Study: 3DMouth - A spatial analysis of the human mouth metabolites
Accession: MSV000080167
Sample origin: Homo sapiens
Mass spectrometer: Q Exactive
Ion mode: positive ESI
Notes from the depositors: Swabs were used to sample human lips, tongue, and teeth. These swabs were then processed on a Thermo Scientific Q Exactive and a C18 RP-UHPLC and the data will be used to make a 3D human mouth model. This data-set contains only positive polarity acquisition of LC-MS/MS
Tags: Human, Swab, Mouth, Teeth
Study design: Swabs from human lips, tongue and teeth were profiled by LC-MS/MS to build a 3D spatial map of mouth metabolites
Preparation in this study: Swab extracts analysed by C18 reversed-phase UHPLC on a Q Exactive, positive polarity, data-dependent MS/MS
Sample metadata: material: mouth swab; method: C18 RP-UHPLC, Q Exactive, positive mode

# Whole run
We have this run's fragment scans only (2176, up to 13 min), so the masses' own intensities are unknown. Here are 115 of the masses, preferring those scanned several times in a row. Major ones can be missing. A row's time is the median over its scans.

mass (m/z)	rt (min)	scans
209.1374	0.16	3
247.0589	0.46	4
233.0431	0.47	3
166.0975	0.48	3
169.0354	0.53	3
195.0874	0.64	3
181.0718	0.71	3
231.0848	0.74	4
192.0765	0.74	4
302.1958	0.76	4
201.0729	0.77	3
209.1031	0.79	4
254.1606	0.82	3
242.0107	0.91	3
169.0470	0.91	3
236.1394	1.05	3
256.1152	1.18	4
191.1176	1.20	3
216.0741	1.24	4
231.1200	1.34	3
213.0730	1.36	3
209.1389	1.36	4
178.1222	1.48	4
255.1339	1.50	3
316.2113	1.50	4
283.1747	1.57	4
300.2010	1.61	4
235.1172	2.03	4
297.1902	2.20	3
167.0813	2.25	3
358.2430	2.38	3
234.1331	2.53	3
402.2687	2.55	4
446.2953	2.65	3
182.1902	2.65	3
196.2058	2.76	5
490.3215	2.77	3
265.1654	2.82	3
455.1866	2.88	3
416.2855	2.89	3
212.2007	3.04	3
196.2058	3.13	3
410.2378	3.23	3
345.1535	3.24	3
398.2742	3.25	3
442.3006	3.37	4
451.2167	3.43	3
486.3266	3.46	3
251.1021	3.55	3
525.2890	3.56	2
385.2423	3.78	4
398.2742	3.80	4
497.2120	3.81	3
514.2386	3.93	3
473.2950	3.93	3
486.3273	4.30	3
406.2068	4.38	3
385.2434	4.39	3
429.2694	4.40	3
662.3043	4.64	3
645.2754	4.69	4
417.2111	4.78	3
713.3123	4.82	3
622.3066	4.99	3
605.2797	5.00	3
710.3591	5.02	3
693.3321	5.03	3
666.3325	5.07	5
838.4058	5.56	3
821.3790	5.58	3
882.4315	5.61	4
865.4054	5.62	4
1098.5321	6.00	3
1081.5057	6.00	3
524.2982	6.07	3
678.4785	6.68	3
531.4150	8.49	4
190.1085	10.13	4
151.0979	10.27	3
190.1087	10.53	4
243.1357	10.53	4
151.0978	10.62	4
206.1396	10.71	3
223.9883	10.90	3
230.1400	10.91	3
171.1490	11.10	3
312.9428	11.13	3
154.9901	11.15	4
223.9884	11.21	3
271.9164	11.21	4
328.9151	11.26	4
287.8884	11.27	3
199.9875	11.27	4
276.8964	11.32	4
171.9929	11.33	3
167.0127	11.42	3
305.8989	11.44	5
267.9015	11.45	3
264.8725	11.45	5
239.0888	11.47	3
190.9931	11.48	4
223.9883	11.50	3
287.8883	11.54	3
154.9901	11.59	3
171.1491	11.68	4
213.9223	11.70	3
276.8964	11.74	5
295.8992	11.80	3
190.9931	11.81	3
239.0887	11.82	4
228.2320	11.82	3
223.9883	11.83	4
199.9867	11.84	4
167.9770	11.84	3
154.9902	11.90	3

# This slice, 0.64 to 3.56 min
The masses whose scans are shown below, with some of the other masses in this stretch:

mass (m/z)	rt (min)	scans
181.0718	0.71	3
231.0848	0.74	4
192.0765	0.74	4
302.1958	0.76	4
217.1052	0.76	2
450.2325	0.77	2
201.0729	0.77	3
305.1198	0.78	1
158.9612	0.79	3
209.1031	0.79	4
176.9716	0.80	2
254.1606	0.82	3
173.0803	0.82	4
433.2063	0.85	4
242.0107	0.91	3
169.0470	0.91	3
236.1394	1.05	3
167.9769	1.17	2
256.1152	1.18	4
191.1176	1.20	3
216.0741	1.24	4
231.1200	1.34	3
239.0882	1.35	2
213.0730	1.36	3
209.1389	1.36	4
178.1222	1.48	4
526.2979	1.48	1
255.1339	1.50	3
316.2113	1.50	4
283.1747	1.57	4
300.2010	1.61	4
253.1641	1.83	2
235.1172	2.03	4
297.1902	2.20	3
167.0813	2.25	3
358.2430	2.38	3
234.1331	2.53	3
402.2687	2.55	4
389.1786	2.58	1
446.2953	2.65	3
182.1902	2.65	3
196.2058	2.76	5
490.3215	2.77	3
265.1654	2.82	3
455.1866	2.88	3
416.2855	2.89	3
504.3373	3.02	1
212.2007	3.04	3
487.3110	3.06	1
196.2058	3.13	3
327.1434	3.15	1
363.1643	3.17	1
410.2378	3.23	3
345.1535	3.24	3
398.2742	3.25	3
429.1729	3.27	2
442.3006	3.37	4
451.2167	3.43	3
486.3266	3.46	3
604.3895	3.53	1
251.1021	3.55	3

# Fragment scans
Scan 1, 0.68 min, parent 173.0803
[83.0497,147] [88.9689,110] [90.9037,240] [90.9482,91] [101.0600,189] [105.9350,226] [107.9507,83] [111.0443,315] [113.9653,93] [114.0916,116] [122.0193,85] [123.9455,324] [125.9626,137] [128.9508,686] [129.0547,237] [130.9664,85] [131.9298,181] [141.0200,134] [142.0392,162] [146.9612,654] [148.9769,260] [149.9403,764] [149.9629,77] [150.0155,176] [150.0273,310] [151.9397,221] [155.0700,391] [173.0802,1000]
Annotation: Ion formula probably C8H13O4+. Some main peaks are unassigned, so the spectrum may be mixed.

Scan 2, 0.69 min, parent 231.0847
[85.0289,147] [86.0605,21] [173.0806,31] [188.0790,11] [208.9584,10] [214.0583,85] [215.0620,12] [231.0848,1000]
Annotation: C9H12N4NaO2+; most likely C9H12N4O2 as [M+Na]+. No structure assigned. This scan alone may not settle the call.
Peaks:
- 231.0848 C9H12N4NaO2+ (precursor)
- 214.0583 C9H9N3NaO2+ (loss of NH3)
- 188.0790 C8H11N3NaO+ (loss of HNCO)
- 173.0806 C7H10N4Na+ (loss of C2H2O2)
- 86.0605 C4H8NO+
- 85.0289 C4H5O2+

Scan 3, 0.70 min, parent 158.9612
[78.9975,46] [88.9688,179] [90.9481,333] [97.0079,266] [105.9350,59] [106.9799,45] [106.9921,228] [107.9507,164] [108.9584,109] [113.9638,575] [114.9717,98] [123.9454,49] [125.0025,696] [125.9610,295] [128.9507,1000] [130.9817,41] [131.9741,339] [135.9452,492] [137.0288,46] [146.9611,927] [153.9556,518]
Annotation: Reads as inorganic or metal-containing ion.

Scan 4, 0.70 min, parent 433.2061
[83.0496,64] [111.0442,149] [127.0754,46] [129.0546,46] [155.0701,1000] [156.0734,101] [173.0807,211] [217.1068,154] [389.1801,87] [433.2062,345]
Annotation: Tentatively 1,4,7,14,17,20-hexaoxacyclohexacosane-8,13,21,26-tetrone, O=C1CCCCC(=O)OCCOCCOC(=O)CCCCC(=O)OCCOCCO1 (C20H32O10, [M+H]+). Class: Carboxylic acids and derivatives.
Ranked candidates for C20H32O10 [M+H]+:
- 1,4,7,14,17,20-hexaoxacyclohexacosane-8,13,21,26-tetrone, O=C1CCCCC(=O)OCCOCCOC(=O)CCCCC(=O)OCCOCCO1: 67%
- something else: 33%
Peaks:
- 433.2062 C20H33O10+ (precursor)
- 389.1801 C18H29O9+ (loss of C2H4O)
- 217.1068 C10H17O5+
- 173.0807 C8H13O4+
- 129.0546 C6H9O3+
- 127.0754 C7H11O2+
- 111.0442 C6H7O2+
- 83.0496 C5H7O+

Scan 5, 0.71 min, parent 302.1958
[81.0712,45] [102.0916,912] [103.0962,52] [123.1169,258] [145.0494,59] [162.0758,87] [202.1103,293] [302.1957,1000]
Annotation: C15H28NO5+; most likely C15H27NO5 as [M+H]+. No structure assigned. This scan alone may not settle the call.
Ranked candidates for C15H27NO5 [M+H]+:
- CC1(C)CC(O)CC(C)(C)N1CCOC(=O)CCC(=O)O: 42%
- something else: 58%
Peaks:
- 302.1957 C15H28NO5+ (precursor)
- 162.0758 C6H12NO4+
- 145.0494 C6H9O4+
- 123.1169 C9H15+
- 102.0916 C5H12NO+

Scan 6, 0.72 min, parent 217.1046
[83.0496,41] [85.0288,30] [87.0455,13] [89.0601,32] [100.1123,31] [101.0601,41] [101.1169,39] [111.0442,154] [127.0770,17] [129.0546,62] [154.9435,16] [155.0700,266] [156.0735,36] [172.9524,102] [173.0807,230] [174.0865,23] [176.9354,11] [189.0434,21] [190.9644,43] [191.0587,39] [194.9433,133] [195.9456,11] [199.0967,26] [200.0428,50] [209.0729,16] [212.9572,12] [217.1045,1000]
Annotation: Low-mass fragments fit 89.0601 C4H9O2+. No formula scored well. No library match.

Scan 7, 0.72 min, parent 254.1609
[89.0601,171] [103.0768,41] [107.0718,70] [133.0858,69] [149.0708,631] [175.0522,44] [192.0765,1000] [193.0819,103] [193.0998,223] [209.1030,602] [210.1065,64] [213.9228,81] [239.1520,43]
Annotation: Ion formula probably C10H24NO6+. The call may need more than this one scan. Some main peaks are unassigned, so the spectrum may be mixed.

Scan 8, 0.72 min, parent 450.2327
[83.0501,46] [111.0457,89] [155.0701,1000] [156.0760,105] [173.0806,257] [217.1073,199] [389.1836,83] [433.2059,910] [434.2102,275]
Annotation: Likely 1,4,7,14,17,20-hexaoxacyclohexacosane-8,13,21,26-tetrone, O=C1CCCCC(=O)OCCOCCOC(=O)CCCCC(=O)OCCOCCO1 (C20H32O10, [M+NH4]+).
Ranked candidates for C20H32O10 [M+NH4]+:
- 1,4,7,14,17,20-hexaoxacyclohexacosane-8,13,21,26-tetrone, O=C1CCCCC(=O)OCCOCCOC(=O)CCCCC(=O)OCCOCCO1: 74%
- something else: 26%
Peaks:
- 433.2059 C20H33O10+ (loss of NH3)
- 217.1073 C10H17O5+
- 173.0806 C8H13O4+
- 83.0501 C5H7O+

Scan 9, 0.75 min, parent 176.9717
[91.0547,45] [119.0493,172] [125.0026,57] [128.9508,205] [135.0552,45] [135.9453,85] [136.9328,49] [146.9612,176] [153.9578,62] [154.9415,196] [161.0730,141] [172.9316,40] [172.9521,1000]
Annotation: Reads as iron adduct ion (FeC3H7NO4+).

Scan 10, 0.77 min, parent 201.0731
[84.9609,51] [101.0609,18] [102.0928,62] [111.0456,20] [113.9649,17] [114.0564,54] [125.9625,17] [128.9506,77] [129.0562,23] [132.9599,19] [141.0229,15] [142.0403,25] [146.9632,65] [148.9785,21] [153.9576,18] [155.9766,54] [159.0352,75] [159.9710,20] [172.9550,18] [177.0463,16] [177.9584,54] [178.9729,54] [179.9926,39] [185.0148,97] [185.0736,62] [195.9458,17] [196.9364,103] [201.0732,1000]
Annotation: Ion formula probably C7H14NaO5+. The call may need more than this one scan.

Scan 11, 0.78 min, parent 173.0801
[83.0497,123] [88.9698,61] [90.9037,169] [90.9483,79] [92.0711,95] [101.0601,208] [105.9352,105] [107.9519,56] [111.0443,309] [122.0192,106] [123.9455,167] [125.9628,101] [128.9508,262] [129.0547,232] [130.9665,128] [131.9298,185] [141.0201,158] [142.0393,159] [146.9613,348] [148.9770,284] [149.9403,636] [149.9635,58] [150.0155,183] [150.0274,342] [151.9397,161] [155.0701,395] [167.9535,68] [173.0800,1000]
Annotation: Ion formula probably C8H13O4+. Some main peaks are unassigned, so the spectrum may be mixed.

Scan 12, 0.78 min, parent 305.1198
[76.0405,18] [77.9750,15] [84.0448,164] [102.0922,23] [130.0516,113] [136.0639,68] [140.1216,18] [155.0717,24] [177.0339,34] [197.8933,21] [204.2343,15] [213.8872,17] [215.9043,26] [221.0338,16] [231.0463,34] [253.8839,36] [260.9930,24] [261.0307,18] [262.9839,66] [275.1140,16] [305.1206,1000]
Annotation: Low-mass fragments fit 102.0922 C5H12NO+, 84.0448 C4H6NO+. Possible markers: 84.0448 (glutamate or glutamine fragment). No formula scored well. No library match.

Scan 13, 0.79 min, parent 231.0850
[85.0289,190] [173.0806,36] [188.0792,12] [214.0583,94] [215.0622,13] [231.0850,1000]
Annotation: C9H12N4NaO2+; most likely C9H12N4O2 as [M+Na]+. No structure assigned. This scan alone may not settle the call.
Peaks:
- 231.0850 C9H12N4NaO2+ (precursor)
- 214.0583 C9H9N3NaO2+ (loss of NH3)
- 188.0792 C8H11N3NaO+ (loss of HNCO)
- 173.0806 C7H10N4Na+ (loss of C2H2O2)
- 85.0289 C4H5O2+

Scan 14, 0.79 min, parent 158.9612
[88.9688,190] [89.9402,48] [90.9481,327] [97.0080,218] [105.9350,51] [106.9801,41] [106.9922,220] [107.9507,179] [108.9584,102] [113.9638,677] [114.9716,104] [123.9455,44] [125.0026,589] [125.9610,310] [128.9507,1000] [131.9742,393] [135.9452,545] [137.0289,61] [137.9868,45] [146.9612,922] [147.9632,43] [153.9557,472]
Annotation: Reads as inorganic or metal-containing ion.

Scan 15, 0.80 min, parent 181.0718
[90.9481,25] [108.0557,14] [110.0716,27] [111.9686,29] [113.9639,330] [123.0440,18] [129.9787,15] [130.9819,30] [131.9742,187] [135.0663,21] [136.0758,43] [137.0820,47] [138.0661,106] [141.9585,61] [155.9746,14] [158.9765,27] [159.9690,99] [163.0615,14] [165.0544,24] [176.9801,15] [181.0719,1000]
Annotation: Composition C7H9N4O2+; not identified further.

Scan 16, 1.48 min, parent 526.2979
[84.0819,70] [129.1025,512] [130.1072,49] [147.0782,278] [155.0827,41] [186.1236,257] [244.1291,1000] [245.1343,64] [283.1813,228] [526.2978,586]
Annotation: C23H40N7O7+; most likely C23H39N7O7 as [M+H]+. No structure assigned.
Peaks:
- 526.2978 C23H40N7O7+ (precursor)
- 283.1813 C18H23N2O+
- 244.1291 C10H18N3O4+
- 186.1236 C8H16N3O2+
- 129.1025 C6H13N2O+
- 84.0819 C5H10N+

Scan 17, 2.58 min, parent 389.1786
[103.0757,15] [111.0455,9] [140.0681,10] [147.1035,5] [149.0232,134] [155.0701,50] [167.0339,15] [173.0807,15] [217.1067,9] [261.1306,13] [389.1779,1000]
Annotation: C16H30NaO9+; most likely C16H30O9 as [M+Na]+. No structure assigned. This ion alone may not settle the call.
Peaks:
- 389.1779 C16H30NaO9+ (precursor)
- 261.1306 C10H22NaO6+
- 217.1067 C10H17O5+
- 173.0807 C8H13O4+
- 167.0339 C8H7O4+
- 149.0232 C8H5O3+
- 103.0757 C5H11O2+

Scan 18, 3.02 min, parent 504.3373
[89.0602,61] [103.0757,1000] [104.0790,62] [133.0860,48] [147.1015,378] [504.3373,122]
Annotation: Tentatively COCCOCCOCCOCCOCCOCCOCCOCCOCCOCCOC (C22H46O11, [M+NH4]+).
Ranked candidates for C22H46O11 [M+NH4]+:
- COCCOCCOCCOCCOCCOCCOCCOCCOCCOCCOC: 61%
- something else: 39%
Peaks:
- 504.3373 C22H50NO11+ (precursor)
- 147.1015 C7H15O3+
- 103.0757 C5H11O2+
- 89.0602 C4H9O2+

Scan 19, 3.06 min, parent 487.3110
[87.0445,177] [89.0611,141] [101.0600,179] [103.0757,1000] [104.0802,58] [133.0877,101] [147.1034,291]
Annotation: Comes out with scan 18, and together they fit one molecule, C22H46O11, as [M+NH4]+ there and [M+H]+ here. That would make the ion C22H47O11+.
Peaks:
- 103.0757 C5H11O2+
- 101.0600 C5H9O2+
- 87.0445 C4H7O2+

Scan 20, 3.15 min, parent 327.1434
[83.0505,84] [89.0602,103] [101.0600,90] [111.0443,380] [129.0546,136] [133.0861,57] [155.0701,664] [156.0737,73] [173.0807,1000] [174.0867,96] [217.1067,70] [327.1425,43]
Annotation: Composition C16H23O7+; not identified further. This ion alone may not settle the call.
Peaks:
- 327.1425 C16H23O7+ (precursor)
- 217.1067 C10H17O5+
- 173.0807 C8H13O4+
- 129.0546 C6H9O3+
- 111.0443 C6H7O2+
- 101.0600 C5H9O2+
- 89.0602 C4H9O2+

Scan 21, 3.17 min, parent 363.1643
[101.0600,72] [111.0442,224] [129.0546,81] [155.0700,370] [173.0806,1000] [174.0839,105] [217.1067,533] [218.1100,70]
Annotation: Tentatively O=C(O)CCCCC(=O)OCCOCCOC(=O)CCCCC(=O)O (C16H26O9, [M+H]+).
Ranked candidates for C16H26O9 [M+H]+:
- O=C(O)CCCCC(=O)OCCOCCOC(=O)CCCCC(=O)O: 57%
- something else: 43%
Peaks:
- 217.1067 C10H17O5+
- 173.0806 C8H13O4+
- 129.0546 C6H9O3+
- 111.0442 C6H7O2+
- 101.0600 C5H9O2+

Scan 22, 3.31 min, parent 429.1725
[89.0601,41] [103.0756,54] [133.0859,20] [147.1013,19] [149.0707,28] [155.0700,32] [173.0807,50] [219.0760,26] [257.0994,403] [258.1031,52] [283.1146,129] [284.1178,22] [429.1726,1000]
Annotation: C18H30NaO10+; most likely C18H30O10 as [M+Na]+. No structure assigned.
Ranked candidates for C18H30O10 [M+Na]+:
- O=C(O)CCCCC(=O)OCCOCCOCCOC(=O)CCCCC(=O)O: 38%
- something else: 62%
Peaks:
- 429.1726 C18H30NaO10+ (precursor)
- 283.1146 C12H20NaO6+
- 257.0994 C10H18NaO6+
- 173.0807 C8H13O4+
- 147.1013 C7H15O3+
- 103.0756 C5H11O2+
- 89.0601 C4H9O2+

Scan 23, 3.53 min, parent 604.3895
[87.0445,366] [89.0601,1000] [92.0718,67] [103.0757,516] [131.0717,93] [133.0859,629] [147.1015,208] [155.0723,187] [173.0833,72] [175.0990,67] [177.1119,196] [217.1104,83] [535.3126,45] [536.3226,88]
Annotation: C27H58NO13+; most likely C27H54O13 as [M+NH4]+. No structure assigned.
Ranked candidates for C27H54O13 [M+NH4]+:
- CC(C)(C)OC(=O)CCOCCOCCOCCOCCOCCOCCOCCOCCOCCOCCO: 29%
- C=CCOCCOCCOCCOCCOCCOCCOCCOCCOCCOCCOCCOCCO: 14%
- COC(=O)CCOCCOCCOCCOCCOCCOCCOCCOCCOCCOCCOC(C)C: 8%
- something else: 49%
Peaks:
- 177.1119 C8H17O4+
- 147.1015 C7H15O3+
- 103.0757 C5H11O2+
- 89.0601 C4H9O2+
- 87.0445 C4H7O2+

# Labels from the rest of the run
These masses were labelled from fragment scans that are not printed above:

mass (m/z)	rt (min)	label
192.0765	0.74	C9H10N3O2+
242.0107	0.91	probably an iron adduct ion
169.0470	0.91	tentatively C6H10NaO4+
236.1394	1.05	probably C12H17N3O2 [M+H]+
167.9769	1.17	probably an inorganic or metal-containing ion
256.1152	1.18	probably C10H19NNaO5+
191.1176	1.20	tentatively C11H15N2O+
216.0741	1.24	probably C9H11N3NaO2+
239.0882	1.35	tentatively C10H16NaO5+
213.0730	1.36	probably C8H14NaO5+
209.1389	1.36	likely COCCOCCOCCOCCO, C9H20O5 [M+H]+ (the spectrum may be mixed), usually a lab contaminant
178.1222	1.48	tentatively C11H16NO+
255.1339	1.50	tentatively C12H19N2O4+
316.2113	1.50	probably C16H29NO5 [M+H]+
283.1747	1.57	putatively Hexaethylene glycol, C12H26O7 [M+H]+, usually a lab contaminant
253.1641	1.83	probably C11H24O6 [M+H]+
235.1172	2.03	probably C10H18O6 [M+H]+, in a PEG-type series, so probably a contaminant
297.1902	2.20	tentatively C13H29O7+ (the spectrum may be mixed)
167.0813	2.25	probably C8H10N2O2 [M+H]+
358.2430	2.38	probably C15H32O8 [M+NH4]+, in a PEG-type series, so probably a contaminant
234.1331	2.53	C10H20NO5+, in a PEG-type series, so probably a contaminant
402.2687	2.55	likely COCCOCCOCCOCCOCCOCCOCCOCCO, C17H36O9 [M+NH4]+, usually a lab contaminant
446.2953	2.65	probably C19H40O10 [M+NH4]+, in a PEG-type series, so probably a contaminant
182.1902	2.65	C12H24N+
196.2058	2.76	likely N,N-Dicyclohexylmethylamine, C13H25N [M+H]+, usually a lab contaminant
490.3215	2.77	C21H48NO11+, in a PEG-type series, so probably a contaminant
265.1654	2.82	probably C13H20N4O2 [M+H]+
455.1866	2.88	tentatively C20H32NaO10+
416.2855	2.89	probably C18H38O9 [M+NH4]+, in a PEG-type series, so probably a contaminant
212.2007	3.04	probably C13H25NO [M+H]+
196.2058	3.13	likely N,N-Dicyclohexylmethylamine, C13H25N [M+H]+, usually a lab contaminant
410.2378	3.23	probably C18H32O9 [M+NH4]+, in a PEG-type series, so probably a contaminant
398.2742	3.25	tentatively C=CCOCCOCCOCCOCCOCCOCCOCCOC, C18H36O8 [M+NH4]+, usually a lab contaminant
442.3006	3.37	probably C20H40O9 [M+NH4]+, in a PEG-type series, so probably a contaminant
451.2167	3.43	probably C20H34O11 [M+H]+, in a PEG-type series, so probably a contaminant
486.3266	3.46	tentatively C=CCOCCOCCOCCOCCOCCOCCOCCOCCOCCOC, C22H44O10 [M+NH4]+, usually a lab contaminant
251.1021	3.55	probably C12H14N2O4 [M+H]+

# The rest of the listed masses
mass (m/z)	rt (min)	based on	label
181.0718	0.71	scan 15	probably C7H9N4O2+
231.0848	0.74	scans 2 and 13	probably C9H12N4O2 [M+Na]+
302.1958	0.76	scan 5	probably C15H27NO5 [M+H]+
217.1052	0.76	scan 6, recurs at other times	unknown (perhaps background, or a peak's tail)
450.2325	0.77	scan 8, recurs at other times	likely 1,4,7,14,17,20-hexaoxacyclohexacosane-8,13,21,26-tetrone, C20H32O10 [M+NH4]+, usually a lab contaminant (perhaps background, or a peak's tail)
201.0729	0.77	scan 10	tentatively C7H14NaO5+
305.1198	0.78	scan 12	unknown
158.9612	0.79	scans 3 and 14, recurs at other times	probably an inorganic or metal-containing ion (perhaps background, or a peak's tail)
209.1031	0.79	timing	probably [M+H]+ of the molecule that gives 231.0848 (C9H12N4O2)
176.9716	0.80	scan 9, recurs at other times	probably an iron adduct ion (perhaps background, or a peak's tail)
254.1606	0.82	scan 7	tentatively C10H24NO6+ (the spectrum may be mixed)
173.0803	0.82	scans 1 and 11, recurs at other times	tentatively C8H13O4+ (the spectrum may be mixed) (perhaps background, or a peak's tail)
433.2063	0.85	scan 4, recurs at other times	tentatively 1,4,7,14,17,20-hexaoxacyclohexacosane-8,13,21,26-tetrone, C20H32O10 [M+H]+, usually a lab contaminant (perhaps background, or a peak's tail)
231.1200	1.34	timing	probably [M+Na]+ of the molecule that gives 209.1389 (likely COCCOCCOCCOCCO), usually a lab contaminant
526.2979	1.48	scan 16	probably C23H39N7O7 [M+H]+
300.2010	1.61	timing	probably [M+NH4]+ of the molecule that gives 283.1747 (putatively Hexaethylene glycol), usually a lab contaminant
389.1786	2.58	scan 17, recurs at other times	probably C16H30O9 [M+Na]+ (perhaps background, or a peak's tail)
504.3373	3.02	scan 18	tentatively COCCOCCOCCOCCOCCOCCOCCOCCOCCOCCOC, C22H46O11 [M+NH4]+, usually a lab contaminant
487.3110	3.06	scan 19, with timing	probably [M+H]+ of the molecule that gives 504.3373 (tentatively COCCOCCOCCOCCOCCOCCOCCOCCOCCOCCOC), usually a lab contaminant
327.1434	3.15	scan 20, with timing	probably [M+H-2H2O]+ of the molecule that gives 363.1643 (tentatively O=C(O)CCCCC(=O)OCCOCCOC(=O)CCCCC(=O)O), usually a lab contaminant
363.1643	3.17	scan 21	tentatively O=C(O)CCCCC(=O)OCCOCCOC(=O)CCCCC(=O)O, C16H26O9 [M+H]+, usually a lab contaminant
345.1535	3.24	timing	probably [M+H-H2O]+ of the molecule that gives 363.1643 (tentatively O=C(O)CCCCC(=O)OCCOCCOC(=O)CCCCC(=O)O), usually a lab contaminant
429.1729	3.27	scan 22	probably C18H30O10 [M+Na]+
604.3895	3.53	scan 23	probably C27H54O13 [M+NH4]+

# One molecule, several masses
- At 0.74 min, 2 masses probably come from one molecule, C9H12N4O2: 231.0848 [M+Na]+ and 209.1031 [M+H]+.
- At 1.36 min, 2 masses probably come from one molecule, likely COCCOCCOCCOCCO (C9H20O5), usually a lab contaminant: 209.1389 [M+H]+ and 231.1200 [M+Na]+.
- At 1.57 min, 2 masses probably come from one molecule, putatively Hexaethylene glycol (C12H26O7), usually a lab contaminant: 283.1747 [M+H]+ and 300.2010 [M+NH4]+.
- At 3.02 min, 2 masses probably come from one molecule, tentatively COCCOCCOCCOCCOCCOCCOCCOCCOCCOCCOC (C22H46O11), usually a lab contaminant: 504.3373 [M+NH4]+ and 487.3110 [M+H]+.
- At 3.17 min, 3 masses probably come from one molecule, tentatively O=C(O)CCCCC(=O)OCCOCCOC(=O)CCCCC(=O)O (C16H26O9), usually a lab contaminant: 363.1643 [M+H]+, 345.1535 [M+H-H2O]+ and 327.1434 [M+H-2H2O]+.